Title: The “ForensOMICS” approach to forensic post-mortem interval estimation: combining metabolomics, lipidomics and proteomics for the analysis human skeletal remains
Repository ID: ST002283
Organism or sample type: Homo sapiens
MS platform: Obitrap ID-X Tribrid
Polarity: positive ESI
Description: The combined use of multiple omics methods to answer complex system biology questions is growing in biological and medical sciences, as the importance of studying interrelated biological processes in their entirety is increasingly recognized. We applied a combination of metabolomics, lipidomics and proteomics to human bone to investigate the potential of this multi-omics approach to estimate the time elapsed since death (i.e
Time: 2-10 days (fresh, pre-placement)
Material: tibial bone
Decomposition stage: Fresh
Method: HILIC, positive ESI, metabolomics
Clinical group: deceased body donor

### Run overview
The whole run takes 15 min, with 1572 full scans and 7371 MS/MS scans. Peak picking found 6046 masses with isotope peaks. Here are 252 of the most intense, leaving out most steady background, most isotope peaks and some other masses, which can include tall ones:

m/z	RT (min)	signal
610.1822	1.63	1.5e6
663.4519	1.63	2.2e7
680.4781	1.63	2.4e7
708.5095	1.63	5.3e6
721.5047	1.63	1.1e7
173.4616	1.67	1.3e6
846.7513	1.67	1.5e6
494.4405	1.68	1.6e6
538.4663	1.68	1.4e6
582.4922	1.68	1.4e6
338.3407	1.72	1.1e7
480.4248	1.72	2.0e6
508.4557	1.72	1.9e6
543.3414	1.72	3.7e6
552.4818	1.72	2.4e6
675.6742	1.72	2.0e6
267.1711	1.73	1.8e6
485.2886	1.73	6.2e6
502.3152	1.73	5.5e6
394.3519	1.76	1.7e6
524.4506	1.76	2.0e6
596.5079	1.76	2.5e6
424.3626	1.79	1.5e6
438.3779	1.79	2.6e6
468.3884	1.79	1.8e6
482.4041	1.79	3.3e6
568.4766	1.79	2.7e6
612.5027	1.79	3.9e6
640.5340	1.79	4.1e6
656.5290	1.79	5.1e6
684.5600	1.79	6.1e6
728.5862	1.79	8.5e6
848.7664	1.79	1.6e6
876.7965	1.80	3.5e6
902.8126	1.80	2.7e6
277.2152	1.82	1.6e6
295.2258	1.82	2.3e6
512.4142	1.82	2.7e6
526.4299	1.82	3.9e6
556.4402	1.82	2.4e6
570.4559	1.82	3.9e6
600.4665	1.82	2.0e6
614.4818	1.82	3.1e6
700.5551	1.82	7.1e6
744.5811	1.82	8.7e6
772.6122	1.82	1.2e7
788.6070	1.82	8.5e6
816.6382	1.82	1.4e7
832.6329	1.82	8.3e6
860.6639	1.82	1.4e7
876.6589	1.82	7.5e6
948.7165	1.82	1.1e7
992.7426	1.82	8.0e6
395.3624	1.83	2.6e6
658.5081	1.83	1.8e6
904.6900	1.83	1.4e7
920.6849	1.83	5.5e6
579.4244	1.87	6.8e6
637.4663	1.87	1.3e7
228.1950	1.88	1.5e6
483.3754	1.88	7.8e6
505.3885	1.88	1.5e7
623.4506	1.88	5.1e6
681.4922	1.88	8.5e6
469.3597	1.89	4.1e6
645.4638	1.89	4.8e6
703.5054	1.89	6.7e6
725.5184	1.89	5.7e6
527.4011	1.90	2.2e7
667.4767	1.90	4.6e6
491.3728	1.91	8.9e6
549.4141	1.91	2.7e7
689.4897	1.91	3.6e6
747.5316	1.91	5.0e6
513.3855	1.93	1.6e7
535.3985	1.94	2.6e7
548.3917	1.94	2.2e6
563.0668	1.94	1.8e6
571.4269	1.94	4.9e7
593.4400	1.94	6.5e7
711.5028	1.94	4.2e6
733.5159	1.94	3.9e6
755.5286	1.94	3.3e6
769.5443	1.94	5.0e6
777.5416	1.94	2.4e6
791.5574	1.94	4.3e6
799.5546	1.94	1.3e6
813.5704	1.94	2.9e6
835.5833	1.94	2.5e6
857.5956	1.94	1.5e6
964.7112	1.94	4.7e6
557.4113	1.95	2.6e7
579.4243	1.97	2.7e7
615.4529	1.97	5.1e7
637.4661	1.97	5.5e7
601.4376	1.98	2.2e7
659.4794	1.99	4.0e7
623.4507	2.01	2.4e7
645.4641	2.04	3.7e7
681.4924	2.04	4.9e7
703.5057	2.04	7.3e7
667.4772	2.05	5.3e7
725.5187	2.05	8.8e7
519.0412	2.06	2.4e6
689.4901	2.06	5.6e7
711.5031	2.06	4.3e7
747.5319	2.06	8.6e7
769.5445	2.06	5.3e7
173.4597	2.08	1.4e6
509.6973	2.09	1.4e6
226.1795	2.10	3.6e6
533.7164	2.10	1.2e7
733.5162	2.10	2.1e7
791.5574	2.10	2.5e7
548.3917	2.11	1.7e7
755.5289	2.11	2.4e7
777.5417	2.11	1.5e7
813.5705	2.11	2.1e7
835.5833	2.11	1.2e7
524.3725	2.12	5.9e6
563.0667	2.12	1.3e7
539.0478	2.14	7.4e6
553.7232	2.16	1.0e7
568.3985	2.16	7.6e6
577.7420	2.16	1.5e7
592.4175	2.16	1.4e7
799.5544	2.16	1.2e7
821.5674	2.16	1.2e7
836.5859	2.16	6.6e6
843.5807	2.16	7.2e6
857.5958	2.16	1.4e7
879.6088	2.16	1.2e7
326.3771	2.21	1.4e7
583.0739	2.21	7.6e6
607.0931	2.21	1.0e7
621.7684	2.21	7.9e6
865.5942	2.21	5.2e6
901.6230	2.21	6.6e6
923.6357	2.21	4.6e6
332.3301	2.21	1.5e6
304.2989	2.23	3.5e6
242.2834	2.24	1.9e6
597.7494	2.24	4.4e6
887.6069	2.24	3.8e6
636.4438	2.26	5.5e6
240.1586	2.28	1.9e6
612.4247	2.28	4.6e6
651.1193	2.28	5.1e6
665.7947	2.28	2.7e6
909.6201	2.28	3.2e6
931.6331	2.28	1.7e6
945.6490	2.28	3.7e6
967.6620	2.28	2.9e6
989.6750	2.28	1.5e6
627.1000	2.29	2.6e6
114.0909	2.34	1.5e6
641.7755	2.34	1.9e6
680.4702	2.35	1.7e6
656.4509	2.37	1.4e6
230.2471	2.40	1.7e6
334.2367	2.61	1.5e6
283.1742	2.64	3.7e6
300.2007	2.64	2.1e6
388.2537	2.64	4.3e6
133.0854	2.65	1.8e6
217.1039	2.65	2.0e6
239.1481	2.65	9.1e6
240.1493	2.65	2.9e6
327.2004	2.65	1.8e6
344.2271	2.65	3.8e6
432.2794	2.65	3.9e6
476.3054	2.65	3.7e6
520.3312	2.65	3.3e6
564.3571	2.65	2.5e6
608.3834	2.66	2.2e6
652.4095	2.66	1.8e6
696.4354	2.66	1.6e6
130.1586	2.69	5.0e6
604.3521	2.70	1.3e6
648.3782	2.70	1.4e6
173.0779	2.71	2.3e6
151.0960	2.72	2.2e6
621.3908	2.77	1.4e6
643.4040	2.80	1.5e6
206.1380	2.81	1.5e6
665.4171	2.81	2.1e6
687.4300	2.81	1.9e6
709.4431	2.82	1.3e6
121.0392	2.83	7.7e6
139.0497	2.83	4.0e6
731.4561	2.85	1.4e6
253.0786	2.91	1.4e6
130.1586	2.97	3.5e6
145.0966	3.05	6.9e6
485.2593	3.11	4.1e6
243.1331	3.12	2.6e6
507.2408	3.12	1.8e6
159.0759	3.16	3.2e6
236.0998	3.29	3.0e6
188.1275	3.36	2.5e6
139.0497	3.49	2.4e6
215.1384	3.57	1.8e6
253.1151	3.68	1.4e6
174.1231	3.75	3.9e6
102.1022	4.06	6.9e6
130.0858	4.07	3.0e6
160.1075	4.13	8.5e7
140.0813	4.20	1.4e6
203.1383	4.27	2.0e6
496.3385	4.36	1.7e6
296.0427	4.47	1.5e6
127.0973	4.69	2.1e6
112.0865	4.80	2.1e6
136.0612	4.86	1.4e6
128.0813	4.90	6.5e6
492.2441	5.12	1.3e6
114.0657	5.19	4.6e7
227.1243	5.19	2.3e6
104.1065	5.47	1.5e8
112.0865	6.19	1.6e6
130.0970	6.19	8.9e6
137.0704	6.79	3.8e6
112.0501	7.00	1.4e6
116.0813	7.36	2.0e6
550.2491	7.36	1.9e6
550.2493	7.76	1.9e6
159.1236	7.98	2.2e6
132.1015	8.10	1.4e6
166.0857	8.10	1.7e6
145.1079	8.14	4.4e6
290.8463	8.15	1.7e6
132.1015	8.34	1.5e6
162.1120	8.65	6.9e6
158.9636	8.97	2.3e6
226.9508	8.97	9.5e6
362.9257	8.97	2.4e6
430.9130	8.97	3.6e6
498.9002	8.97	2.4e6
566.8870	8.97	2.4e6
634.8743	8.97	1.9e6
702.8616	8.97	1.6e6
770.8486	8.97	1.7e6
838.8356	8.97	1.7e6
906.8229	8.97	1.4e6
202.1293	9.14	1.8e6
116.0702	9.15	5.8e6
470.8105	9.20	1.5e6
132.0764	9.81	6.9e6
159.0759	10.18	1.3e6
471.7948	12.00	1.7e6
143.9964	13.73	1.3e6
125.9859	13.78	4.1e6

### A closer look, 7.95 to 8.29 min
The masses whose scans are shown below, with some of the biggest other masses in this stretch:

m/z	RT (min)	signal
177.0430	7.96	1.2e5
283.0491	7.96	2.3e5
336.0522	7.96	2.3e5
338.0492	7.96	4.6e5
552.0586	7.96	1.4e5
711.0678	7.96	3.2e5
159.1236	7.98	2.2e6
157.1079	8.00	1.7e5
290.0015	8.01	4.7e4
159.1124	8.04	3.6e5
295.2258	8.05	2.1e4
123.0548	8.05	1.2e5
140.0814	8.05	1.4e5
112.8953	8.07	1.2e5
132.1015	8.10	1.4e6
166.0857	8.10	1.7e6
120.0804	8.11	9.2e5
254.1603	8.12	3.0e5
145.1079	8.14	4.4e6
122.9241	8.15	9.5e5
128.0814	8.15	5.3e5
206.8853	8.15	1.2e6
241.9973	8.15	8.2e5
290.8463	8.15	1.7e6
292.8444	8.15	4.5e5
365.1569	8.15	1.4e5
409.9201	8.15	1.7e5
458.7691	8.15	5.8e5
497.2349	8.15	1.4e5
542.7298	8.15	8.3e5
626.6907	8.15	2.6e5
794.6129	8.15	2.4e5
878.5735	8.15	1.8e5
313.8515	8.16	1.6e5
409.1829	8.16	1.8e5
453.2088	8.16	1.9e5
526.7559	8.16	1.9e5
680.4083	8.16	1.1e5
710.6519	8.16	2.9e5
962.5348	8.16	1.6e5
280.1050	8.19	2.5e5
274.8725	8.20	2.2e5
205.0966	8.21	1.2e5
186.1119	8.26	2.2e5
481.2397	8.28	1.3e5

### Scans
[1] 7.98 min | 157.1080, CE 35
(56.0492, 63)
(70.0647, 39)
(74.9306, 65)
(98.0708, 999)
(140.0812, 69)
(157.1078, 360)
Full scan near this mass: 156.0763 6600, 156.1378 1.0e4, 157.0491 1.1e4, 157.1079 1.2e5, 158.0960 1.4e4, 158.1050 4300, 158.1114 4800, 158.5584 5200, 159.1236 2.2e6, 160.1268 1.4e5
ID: Composition C6H13N4O+; not identified further.
Fragment ions: 157.1078 C6H13N4O+ (precursor); 140.0812 C6H10N3O+; 98.0708 C4H8N3+; 56.0492 C3H6N+
Structure candidates for C6H12N4O [M+H]+, most likely first: 15% 3-(4,5-dihydro-1H-imidazol-2-ylamino)propanamide, NC(=O)CCNC1=NCCN1; 4% NC(=O)CC1CCN=C(N)N1 (in silico); 4% NC(=O)CCN1CCN=C1N (in silico); 77% none of these

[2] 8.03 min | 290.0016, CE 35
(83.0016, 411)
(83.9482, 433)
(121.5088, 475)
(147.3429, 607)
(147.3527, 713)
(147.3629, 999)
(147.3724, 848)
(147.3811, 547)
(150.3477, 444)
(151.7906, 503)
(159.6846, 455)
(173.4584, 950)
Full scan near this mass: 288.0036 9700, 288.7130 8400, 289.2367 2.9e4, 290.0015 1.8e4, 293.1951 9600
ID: Best ion formula, uncertain: C10H9N3NaO2S2+. This ion alone may not settle the call. Much of the strong signal is not assigned to this ion.

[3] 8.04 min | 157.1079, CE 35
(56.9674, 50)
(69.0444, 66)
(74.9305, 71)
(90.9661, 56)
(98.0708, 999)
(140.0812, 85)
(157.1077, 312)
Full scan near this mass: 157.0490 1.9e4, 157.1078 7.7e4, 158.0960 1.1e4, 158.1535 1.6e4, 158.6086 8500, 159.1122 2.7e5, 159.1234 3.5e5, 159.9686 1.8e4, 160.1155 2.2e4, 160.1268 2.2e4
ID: Composition C6H13N4O+; not identified further.
Fragment ions: 157.1077 C6H13N4O+ (precursor); 140.0812 C6H10N3O+; 98.0708 C4H8N3+; 69.0444 C3H5N2+
Structure candidates for C6H12N4O [M+H]+, most likely first: 15% 3-(4,5-dihydro-1H-imidazol-2-ylamino)propanamide, NC(=O)CCNC1=NCCN1; 4% NC(=O)CC1CCN=C(N)N1 (in silico); 4% NC(=O)CCN1CCN=C1N (in silico); 77% none of these

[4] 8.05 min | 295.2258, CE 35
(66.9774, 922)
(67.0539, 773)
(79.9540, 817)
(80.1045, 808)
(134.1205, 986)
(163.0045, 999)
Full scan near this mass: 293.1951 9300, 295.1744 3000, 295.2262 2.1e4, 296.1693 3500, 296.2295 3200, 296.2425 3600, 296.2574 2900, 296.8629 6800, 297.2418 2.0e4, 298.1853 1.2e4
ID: Composition C18H31O3+; not identified further. This scan alone may not settle the call. Much of the strong signal is not assigned to this ion.

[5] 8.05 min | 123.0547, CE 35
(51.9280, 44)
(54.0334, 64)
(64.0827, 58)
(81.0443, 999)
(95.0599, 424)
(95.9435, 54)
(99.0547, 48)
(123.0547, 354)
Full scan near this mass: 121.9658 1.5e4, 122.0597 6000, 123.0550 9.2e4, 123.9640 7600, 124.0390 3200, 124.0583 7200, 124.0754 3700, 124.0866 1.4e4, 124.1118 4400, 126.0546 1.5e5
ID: Likely imidazole propionate, O=C(O)CCc1c[nH]cn1 (C6H8N2O2, [M+H-H2O]+). Class: Azoles.
Fragment ions: 123.0547 C6H7N2O+ (precursor); 95.0599 C5H7N2+; 81.0443 C4H5N2+; 54.0334 C3H4N+
Structure candidates for C6H8N2O2 [M+H-H2O]+, most likely first: 80% imidazole propionate, O=C(O)CCc1c[nH]cn1; 20% none of these

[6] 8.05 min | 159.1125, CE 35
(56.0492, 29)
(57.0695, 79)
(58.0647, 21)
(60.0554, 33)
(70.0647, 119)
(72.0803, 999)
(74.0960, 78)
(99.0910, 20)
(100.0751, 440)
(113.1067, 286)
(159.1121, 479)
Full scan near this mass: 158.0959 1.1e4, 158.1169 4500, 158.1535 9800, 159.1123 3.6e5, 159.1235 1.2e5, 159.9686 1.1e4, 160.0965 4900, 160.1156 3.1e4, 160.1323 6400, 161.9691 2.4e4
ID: C7H15N2O2+; most likely C7H14N2O2 as [M+H]+. No structure assigned.
Fragment ions: 159.1121 C7H15N2O2+ (precursor); 113.1067 C6H13N2+; 100.0751 C5H10NO+; 74.0960 C4H12N+; 72.0803 C4H10N+; 70.0647 C4H8N+; 57.0695 C4H9+
Structure candidates for C7H14N2O2 [M+H]+, most likely first: 9% CC(=O)C(=O)NCCCCN (in silico); 3% 2-formamido-N,3-dimethylbutanamide, CNC(=O)C(NC=O)C(C)C; 88% none of these

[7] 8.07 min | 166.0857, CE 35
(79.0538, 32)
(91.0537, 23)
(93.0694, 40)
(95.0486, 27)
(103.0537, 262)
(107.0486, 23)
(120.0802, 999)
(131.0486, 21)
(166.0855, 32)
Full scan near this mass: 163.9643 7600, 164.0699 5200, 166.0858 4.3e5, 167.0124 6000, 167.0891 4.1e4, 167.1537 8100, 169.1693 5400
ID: Neutral formula C9H11NO2 ([M+H]+); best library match Phenylalanine, SMILES NC(Cc1ccccc1)C(=O)O.
Fragment ions: 166.0855 C9H12NO2+ (precursor); 120.0802 C8H10N+; 107.0486 C7H7O+; 103.0537 C8H7+; 95.0486 C6H7O+; 93.0694 C7H9+; 91.0537 C7H7+; 79.0538 C6H7+

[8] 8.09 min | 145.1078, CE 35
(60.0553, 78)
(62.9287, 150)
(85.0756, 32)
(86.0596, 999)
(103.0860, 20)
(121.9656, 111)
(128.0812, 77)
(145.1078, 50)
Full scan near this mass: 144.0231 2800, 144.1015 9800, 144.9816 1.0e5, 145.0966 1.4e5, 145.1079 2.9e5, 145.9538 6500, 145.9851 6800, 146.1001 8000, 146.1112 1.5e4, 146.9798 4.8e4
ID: Tentatively 4-guanidinobutanamide, NC(=O)CCCN=C(N)N (C5H12N4O, [M+H]+).
Fragment ions: 145.1078 C5H13N4O+ (precursor); 128.0812 C5H10N3O+; 86.0596 C4H8NO+
Structure candidates for C5H12N4O [M+H]+, most likely first: 68% 4-guanidinobutanamide, NC(=O)CCCN=C(N)N; 6% 4-(hydrazinylmethylideneamino)butanamide, NN=CNCCCC(N)=O; 3% 2-(4-nitrosobutyl)guanidine, NC(N)=NCCCCN=O; 23% none of these

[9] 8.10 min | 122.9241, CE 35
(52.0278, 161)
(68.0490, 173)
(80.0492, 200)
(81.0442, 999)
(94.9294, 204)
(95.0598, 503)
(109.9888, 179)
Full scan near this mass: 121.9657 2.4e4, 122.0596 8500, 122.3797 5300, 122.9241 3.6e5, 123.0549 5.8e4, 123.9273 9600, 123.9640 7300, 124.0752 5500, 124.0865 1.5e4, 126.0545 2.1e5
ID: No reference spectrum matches. Formula: undetermined. Losses from the precursor: CO to 94.9294.

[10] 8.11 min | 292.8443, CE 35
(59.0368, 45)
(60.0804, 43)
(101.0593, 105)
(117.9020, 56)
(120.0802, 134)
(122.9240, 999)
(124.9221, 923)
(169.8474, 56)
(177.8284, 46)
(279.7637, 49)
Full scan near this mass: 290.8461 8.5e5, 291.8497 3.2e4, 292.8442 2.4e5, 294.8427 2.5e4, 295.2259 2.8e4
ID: Reads as inorganic or metal-containing ion.

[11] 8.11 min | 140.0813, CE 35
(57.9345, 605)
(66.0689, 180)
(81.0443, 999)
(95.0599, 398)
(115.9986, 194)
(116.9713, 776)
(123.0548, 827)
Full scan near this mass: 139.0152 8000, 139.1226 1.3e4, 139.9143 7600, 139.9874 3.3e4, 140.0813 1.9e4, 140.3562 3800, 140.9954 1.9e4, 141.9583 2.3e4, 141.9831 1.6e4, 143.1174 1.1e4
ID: C6H10N3O+; most likely C6H9N3O as [M+H]+. No structure assigned.
Fragment ions: 123.0548 C6H7N2O+; 95.0599 C5H7N2+; 81.0443 C4H5N2+
Structure candidates for C6H9N3O [M+H]+, most likely first: 10% 3-(1H-imidazol-5-yl)propanamide, NC(=O)CCc1cnc[nH]1; 90% none of these

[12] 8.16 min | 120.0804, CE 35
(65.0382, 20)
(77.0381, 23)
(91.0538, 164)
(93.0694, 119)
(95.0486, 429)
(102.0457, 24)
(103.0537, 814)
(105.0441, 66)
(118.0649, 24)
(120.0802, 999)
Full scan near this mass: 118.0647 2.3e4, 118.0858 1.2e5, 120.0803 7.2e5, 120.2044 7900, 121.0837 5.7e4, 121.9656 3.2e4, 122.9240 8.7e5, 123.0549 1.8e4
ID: Comes out with scan 7, whose fragments include this mass, so it may be a piece broken off in the ion source. From this scan alone: Composition C8H10N+; not identified further. Possibly formed in the source.
Fragment ions: 120.0802 C8H10N+ (precursor); 103.0537 C8H7+; 93.0694 C7H9+; 91.0538 C7H7+

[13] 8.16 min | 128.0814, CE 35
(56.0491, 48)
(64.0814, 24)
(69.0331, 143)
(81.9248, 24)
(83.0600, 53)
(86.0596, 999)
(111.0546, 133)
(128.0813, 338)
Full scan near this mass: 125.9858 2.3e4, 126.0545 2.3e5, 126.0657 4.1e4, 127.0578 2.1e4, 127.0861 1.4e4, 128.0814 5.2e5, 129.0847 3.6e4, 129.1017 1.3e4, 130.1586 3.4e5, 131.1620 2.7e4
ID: Comes out with scan 8, and together they fit one molecule, C5H12N4O, as [M+H]+ there and [M+H-NH3]+ here. That would make the ion C5H10N3O+.
Fragment ions: 128.0813 C5H10N3O+ (precursor); 111.0546 C5H7N2O+; 86.0596 C4H8NO+; 83.0600 C4H7N2+; 69.0331 C4H5O+; 56.0491 C3H6N+

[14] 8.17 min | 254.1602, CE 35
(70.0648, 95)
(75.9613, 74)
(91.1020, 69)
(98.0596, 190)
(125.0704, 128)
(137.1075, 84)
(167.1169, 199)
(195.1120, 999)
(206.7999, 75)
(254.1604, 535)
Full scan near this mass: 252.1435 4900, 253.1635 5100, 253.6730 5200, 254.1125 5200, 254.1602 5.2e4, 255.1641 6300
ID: Tentatively Verpacamide A, NC(N)=NCCCC1NC(=O)C2CCCN2C1=O or a related isomer (C11H19N5O2, [M+H]+). Class: Carboxylic acids and derivatives.
Fragment ions: 254.1604 C11H20N5O2+ (precursor); 195.1120 C10H15N2O2+; 167.1169 C9H15N2O+; 137.1075 C8H13N2+; 125.0704 C6H9N2O+; 98.0596 C5H8NO+; 70.0648 C4H8N+

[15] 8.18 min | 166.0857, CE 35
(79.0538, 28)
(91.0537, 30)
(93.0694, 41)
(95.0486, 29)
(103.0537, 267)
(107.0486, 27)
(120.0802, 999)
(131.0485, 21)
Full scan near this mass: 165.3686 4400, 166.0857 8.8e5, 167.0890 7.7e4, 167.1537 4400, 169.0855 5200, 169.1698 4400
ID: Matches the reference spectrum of Phenylalanine. Formula C9H11NO2, ion [M+H]+, structure NC(Cc1ccccc1)C(=O)O. Class: Organic acids and derivatives / Carboxylic acids and derivatives.
Fragment ions: 120.0802 C8H10N+; 107.0486 C7H7O+; 103.0537 C8H7+; 95.0486 C6H7O+; 93.0694 C7H9+; 91.0537 C7H7+; 79.0538 C6H7+

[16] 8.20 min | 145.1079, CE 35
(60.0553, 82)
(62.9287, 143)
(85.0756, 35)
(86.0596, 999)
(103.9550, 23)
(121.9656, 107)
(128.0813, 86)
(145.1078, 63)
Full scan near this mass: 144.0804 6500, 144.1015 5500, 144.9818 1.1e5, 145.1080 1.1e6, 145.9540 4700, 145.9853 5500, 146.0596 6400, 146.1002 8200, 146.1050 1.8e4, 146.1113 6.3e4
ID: Likely 4-guanidinobutanamide, NC(=O)CCCN=C(N)N (C5H12N4O, [M+H]+).
Fragment ions: 145.1078 C5H13N4O+ (precursor); 128.0813 C5H10N3O+; 86.0596 C4H8NO+
Structure candidates for C5H12N4O [M+H]+, most likely first: 80% 4-guanidinobutanamide, NC(=O)CCCN=C(N)N; 20% none of these

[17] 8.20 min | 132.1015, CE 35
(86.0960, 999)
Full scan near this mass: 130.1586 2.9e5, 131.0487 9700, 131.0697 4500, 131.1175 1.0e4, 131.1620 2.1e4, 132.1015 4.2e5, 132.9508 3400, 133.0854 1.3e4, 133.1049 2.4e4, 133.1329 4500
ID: Tentatively Isoleucine, CCC(C)C(N)C(=O)O or a related isomer (C6H13NO2, [M+H]+). Class: Carboxylic acids and derivatives.
Fragment ions: 86.0960 C5H12N+

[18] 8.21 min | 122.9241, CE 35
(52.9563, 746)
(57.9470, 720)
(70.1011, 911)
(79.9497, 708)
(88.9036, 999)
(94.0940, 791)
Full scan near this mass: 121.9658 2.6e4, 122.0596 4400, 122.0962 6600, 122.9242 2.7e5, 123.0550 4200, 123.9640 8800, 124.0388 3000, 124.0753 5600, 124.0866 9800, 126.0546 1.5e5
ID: Reads as inorganic or metal-containing ion.

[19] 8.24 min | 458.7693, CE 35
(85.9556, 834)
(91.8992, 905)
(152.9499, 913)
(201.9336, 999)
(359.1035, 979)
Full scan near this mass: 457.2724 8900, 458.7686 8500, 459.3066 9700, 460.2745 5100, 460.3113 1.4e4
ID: Reads as inorganic or metal-containing ion. The spectrum may be mixed.

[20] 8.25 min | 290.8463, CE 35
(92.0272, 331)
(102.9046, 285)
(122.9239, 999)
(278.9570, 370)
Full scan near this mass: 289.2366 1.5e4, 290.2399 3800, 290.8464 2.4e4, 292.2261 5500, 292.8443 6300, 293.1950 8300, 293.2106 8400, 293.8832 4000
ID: Reads as inorganic or metal-containing ion.

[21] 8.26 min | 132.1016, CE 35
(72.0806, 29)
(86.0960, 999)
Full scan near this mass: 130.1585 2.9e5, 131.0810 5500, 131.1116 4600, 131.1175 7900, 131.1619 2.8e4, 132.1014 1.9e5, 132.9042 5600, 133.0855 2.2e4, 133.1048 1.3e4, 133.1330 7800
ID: Tentatively Leucine, CC(C)CC(N)C(=O)O or a related isomer (C6H13NO2, [M+H]+). Class: Carboxylic acids and derivatives.
Fragment ions: 86.0960 C5H12N+

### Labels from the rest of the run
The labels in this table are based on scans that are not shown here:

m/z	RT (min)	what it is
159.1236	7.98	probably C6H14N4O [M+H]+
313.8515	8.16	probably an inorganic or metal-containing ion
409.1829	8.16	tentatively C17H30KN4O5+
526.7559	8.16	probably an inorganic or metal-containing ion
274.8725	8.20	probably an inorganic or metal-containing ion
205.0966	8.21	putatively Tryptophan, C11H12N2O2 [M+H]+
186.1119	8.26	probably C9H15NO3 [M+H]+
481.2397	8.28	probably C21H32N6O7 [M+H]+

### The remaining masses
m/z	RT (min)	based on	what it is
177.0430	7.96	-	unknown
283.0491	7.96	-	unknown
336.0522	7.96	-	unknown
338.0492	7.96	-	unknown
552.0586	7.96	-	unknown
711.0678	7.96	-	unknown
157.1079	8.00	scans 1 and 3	C6H13N4O+
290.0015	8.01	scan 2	tentatively C10H9N3NaO2S2+ (the spectrum may be mixed)
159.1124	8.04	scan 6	probably C7H14N2O2 [M+H]+
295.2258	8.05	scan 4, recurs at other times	probably C18H31O3+ (the spectrum may be mixed) (perhaps background, or a peak's tail)
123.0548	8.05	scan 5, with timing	likely imidazole propionate, C6H8N2O2 [M+H-H2O]+, though it may just be [M+H-NH3]+ of the molecule that gives 140.0814 (C6H9N3O)
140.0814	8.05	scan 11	probably C6H9N3O [M+H]+
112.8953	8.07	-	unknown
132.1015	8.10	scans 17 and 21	tentatively Isoleucine or an isomer, C6H13NO2 [M+H]+
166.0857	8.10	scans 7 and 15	putatively Phenylalanine, C9H11NO2 [M+H]+
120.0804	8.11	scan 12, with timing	C8H10N+, probably an in-source fragment of the molecule that gives 166.0857 (putatively Phenylalanine)
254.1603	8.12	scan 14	tentatively Verpacamide A or an isomer, C11H19N5O2 [M+H]+
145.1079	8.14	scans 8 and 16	likely 4-guanidinobutanamide, C5H12N4O [M+H]+
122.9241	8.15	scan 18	probably an inorganic or metal-containing ion
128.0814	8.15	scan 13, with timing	probably [M+H-NH3]+ of the molecule that gives 145.1079 (likely 4-guanidinobutanamide)
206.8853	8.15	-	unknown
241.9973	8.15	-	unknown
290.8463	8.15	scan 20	probably an inorganic or metal-containing ion
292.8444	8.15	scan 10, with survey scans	probably an isotope peak of 290.8463
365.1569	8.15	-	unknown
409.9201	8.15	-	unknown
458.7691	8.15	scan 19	probably an inorganic or metal-containing ion
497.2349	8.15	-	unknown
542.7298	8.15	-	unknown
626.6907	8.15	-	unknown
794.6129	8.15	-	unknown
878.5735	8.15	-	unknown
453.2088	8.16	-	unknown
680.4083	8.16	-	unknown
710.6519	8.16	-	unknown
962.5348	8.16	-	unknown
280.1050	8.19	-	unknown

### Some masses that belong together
- At 8.10 min, 2 masses probably come from one molecule, putatively Phenylalanine (C9H11NO2): 166.0857 [M+H]+ and 120.0804 fragment.
- At 8.14 min, 2 masses probably come from one molecule, likely 4-guanidinobutanamide (C5H12N4O): 145.1079 [M+H]+ and 128.0814 [M+H-NH3]+.